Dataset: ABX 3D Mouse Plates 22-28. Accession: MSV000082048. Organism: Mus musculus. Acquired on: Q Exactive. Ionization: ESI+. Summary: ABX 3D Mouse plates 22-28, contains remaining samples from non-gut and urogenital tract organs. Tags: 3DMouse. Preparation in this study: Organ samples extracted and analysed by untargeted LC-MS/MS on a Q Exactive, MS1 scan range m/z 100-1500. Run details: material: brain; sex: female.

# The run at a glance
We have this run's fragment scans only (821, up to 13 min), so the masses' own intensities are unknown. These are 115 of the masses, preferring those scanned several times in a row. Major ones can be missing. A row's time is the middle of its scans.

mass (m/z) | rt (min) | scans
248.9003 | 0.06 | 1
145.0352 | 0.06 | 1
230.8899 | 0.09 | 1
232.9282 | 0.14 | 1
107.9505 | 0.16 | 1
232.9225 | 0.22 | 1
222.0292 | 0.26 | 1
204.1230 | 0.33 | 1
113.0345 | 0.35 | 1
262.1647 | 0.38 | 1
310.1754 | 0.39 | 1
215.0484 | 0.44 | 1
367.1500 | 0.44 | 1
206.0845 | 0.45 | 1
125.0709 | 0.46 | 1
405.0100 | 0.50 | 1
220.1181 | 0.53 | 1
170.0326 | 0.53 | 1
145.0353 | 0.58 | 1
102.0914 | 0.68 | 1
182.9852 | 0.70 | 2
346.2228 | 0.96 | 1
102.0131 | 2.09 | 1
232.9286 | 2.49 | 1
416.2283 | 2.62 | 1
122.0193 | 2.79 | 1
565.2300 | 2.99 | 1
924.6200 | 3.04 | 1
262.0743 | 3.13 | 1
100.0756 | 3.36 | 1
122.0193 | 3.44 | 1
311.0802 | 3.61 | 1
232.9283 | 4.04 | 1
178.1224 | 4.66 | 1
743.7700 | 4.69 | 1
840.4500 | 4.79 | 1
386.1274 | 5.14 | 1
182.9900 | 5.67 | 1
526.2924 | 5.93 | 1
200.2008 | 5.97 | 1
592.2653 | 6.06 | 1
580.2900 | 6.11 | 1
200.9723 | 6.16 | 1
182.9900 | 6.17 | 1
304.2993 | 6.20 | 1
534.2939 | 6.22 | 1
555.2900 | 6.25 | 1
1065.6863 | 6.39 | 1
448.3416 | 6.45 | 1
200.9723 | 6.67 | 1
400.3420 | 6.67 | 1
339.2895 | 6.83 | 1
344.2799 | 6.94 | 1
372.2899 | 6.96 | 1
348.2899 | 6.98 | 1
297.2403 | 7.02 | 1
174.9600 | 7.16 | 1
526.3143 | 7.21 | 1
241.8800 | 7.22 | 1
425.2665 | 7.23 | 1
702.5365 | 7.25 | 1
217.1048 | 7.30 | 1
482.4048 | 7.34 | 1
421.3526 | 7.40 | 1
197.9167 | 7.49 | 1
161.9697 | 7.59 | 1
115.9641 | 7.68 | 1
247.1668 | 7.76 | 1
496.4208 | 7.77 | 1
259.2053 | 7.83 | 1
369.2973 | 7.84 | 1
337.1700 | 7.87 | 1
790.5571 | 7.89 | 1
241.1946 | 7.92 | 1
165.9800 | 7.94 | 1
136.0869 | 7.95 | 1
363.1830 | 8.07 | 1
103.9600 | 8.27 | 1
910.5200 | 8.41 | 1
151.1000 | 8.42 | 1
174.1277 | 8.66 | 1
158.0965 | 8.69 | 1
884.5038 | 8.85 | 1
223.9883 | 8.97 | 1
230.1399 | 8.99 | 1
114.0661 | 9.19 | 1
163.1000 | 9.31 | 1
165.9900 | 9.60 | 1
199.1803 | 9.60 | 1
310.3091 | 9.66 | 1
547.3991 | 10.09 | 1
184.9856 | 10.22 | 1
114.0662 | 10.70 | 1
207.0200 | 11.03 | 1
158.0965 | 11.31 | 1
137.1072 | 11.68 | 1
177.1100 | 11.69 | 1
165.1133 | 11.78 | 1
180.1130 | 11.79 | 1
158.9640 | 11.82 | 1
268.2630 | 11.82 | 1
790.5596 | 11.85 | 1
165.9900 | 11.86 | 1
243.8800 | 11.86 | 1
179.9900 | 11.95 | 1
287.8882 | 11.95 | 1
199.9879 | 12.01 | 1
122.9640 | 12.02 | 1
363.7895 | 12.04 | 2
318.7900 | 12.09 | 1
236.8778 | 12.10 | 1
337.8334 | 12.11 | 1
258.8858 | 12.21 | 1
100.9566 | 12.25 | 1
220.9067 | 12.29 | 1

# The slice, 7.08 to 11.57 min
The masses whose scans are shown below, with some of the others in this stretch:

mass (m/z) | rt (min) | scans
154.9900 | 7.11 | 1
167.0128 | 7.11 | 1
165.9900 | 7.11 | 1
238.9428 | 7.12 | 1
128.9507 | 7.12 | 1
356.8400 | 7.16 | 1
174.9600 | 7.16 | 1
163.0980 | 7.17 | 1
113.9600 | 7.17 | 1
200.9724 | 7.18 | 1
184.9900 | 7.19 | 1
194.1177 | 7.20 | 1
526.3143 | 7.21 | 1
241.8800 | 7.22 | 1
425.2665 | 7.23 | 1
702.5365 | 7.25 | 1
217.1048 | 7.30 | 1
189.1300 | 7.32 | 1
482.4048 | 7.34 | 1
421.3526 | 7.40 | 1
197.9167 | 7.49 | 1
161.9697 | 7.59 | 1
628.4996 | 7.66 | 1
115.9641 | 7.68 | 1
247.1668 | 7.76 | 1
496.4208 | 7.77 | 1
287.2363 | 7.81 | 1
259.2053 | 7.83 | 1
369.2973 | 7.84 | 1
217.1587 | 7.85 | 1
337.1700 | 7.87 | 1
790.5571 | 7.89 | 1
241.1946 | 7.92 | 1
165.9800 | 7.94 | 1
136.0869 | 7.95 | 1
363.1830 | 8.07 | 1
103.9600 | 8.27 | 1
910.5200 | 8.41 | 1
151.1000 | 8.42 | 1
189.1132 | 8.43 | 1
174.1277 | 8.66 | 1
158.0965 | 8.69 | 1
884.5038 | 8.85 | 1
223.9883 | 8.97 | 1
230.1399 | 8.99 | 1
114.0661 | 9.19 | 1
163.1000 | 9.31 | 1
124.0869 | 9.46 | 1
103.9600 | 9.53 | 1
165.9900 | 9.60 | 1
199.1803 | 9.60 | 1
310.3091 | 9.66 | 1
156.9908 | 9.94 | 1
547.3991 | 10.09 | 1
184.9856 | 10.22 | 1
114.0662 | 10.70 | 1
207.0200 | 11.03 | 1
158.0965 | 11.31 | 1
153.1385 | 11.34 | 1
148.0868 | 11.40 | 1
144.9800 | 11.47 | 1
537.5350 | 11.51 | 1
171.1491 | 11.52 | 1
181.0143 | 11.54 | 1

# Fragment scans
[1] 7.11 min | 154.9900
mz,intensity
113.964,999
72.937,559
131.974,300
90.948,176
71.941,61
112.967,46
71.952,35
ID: Likely inorganic or metal-containing ion.

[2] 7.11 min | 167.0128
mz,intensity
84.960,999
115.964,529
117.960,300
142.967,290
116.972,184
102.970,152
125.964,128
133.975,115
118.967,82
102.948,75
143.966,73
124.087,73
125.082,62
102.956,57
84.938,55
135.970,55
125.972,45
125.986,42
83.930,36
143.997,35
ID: Likely inorganic or metal-containing ion.

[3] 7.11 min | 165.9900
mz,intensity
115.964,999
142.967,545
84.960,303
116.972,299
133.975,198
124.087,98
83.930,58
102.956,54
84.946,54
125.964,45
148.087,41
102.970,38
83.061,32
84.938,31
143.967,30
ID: Likely inorganic or metal-containing ion.

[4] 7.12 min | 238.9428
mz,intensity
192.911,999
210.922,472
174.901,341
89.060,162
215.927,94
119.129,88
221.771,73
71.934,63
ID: Likely inorganic or metal-containing ion.

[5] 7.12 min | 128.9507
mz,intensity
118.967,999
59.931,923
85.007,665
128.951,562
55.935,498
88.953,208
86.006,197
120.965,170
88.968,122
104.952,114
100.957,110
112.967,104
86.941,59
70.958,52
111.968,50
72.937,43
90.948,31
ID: Likely inorganic or metal-containing ion.

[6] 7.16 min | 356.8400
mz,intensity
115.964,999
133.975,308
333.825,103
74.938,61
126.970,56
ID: Likely inorganic or metal-containing ion.

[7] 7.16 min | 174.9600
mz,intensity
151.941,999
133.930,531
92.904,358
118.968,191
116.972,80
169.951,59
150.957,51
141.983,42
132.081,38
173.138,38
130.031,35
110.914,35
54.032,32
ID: Likely inorganic or metal-containing ion.

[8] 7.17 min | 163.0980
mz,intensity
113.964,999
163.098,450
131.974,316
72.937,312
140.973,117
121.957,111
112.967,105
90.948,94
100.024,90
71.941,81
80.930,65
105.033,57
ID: Best ion formula, uncertain: C8H11N4+. This spectrum alone may not be enough to confirm it. Much of the strong signal is not assigned to this ion.

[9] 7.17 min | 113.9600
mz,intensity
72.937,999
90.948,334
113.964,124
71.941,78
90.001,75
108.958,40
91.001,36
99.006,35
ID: Likely inorganic or metal-containing ion.

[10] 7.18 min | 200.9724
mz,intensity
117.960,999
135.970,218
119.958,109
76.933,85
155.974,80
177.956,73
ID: Likely inorganic or metal-containing ion.

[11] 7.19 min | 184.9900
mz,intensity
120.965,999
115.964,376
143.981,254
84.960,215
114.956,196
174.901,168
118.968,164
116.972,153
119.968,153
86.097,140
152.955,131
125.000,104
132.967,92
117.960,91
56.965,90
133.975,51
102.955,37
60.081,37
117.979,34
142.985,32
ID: Likely inorganic or metal-containing ion.

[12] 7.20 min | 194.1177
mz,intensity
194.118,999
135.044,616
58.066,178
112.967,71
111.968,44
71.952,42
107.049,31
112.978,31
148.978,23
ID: Precursor loses C3H9N to 135.044. Tentatively (4-carboxyphenyl)methyl-trimethylazanium, C[N+](C)(C)Cc1ccc(C(=O)O)cc1 (C11H16NO2, [M]+).
Ranked candidates for C11H16NO2 [M]+:
- (4-carboxyphenyl)methyl-trimethylazanium, C[N+](C)(C)Cc1ccc(C(=O)O)cc1: 0.52
- none of these: 0.48

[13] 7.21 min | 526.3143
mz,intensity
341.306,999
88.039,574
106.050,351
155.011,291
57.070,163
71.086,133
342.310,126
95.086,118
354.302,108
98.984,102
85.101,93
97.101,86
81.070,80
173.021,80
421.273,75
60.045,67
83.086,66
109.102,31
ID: A weak lead: LPS 18:0, C24H48NO9P, [M+H]+.

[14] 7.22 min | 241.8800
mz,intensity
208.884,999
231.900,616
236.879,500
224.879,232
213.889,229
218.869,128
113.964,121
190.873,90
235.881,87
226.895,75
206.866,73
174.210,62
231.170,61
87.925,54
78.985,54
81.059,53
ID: Likely inorganic or metal-containing ion.

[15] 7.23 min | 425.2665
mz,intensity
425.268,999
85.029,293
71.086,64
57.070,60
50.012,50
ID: A weak lead: MG 22:6, C25H38O4, [M+Na]+. This ion alone may not settle the call.

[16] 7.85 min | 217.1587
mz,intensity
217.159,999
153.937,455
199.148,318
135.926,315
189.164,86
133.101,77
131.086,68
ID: Precursor loses H2O to 199.148, CO to 189.164. Best ion formula, uncertain: C15H21O+.

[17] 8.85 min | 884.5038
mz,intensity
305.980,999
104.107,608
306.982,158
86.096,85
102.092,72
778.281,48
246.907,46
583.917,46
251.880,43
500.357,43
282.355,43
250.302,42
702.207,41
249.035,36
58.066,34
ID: By mass alone: 104.107 C5H14NO+, 102.092 C5H12NO+, 86.096 C5H12N+. Often a marker: 104.107 (choline); isomers are possible. Formula: undetermined. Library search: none.

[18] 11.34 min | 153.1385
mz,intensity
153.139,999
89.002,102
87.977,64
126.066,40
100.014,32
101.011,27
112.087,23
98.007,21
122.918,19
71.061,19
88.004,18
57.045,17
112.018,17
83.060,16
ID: Composition C9H17N2+; not identified further. A better scan would help confirm this.

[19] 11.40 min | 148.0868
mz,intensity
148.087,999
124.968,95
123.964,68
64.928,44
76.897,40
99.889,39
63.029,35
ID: Best ion formula, uncertain: C8H10N3+. A better scan would help confirm this.

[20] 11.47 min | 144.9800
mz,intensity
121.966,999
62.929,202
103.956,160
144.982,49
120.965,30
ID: Likely inorganic or metal-containing ion. A better scan would help confirm this.

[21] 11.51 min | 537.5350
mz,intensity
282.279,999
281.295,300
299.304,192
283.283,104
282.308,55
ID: [M+H]+ of C34H68N2O2; a weak lead is N-[2-(hexadecanoylamino)ethyl]hexadecanamide, CCCCCCCCCCCCCCCC(=O)NCCNC(=O)CCCCCCCCCCCCCCC or something close to it. Class: Fatty Acyls.

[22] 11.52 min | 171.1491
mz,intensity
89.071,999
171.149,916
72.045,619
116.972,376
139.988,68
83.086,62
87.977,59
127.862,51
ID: Tentatively 3-Cyclohexyl-1,1-dimethylurea, CN(C)C(=O)NC1CCCCC1 (C9H18N2O, [M+H]+).
Ranked candidates for C9H18N2O [M+H]+:
- 3-Cyclohexyl-1,1-dimethylurea, CN(C)C(=O)NC1CCCCC1: 0.57
- none of these: 0.43

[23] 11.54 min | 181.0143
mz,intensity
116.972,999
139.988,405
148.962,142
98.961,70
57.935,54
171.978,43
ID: Likely inorganic or metal-containing ion.

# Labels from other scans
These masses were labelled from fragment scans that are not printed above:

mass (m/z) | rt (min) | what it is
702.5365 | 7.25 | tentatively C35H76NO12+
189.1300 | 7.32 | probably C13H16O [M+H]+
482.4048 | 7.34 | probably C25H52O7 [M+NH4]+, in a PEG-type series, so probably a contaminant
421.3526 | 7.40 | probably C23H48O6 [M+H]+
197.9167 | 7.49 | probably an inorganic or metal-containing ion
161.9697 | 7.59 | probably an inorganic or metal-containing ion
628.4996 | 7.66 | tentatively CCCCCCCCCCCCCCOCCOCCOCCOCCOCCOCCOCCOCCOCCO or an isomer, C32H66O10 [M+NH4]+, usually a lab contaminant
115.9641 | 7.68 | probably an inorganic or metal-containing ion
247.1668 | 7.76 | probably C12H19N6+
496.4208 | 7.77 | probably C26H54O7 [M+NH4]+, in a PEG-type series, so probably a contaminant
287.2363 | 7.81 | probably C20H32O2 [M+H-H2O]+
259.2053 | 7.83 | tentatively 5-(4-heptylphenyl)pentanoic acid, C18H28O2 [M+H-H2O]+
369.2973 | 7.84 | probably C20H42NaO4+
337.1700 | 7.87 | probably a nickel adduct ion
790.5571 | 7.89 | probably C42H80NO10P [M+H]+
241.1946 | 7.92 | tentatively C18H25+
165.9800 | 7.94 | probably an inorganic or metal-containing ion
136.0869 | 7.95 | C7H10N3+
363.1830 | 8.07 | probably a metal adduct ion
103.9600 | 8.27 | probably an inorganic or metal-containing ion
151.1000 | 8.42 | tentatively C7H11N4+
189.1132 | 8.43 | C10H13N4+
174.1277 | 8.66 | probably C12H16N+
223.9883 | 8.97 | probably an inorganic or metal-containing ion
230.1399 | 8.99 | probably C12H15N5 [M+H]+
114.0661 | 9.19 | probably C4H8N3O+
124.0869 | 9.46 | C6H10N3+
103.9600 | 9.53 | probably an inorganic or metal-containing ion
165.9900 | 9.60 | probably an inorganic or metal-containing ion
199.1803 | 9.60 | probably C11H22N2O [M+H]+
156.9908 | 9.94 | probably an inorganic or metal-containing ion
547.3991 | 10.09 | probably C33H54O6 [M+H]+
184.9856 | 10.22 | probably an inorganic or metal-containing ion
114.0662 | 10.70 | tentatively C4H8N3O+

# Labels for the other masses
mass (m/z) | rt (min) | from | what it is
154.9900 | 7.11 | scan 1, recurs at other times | probably an inorganic or metal-containing ion (perhaps background, or a peak's tail)
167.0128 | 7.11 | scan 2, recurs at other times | probably an inorganic or metal-containing ion (perhaps background, or a peak's tail)
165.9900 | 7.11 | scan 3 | probably an inorganic or metal-containing ion
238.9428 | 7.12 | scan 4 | probably an inorganic or metal-containing ion
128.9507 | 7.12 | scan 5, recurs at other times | probably an inorganic or metal-containing ion (perhaps background, or a peak's tail)
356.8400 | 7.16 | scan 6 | probably an inorganic or metal-containing ion
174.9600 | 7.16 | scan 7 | probably an inorganic or metal-containing ion
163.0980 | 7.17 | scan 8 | tentatively C8H11N4+ (the spectrum may be mixed)
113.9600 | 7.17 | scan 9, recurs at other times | probably an inorganic or metal-containing ion (perhaps background, or a peak's tail)
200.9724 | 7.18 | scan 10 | probably an inorganic or metal-containing ion
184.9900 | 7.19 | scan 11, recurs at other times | probably an inorganic or metal-containing ion (perhaps background, or a peak's tail)
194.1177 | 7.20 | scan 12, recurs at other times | tentatively (4-carboxyphenyl)methyl-trimethylazanium, C11H16NO2 [M]+, usually a lab contaminant (perhaps background, or a peak's tail)
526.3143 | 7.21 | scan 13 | tentatively LPS 18:0, C24H48NO9P [M+H]+
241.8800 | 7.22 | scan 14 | probably an inorganic or metal-containing ion
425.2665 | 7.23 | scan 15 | tentatively MG 22:6, C25H38O4 [M+Na]+
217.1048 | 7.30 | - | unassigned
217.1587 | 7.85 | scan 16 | tentatively C15H21O+
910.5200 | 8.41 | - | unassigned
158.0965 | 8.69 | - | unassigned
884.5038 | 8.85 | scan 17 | unassigned
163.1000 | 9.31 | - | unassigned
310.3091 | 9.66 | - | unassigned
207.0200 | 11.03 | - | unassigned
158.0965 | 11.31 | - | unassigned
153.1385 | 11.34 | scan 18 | probably C9H17N2+
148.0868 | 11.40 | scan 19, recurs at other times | tentatively C8H10N3+ (perhaps background, or a peak's tail)
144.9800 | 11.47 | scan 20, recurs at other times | probably an inorganic or metal-containing ion (perhaps background, or a peak's tail)
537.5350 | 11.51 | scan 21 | tentatively N-[2-(hexadecanoylamino)ethyl]hexadecanamide or an isomer, C34H68N2O2 [M+H]+, usually a lab contaminant
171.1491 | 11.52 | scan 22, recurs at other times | tentatively 3-Cyclohexyl-1,1-dimethylurea, C9H18N2O [M+H]+ (perhaps background, or a peak's tail)
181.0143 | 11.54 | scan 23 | probably an inorganic or metal-containing ion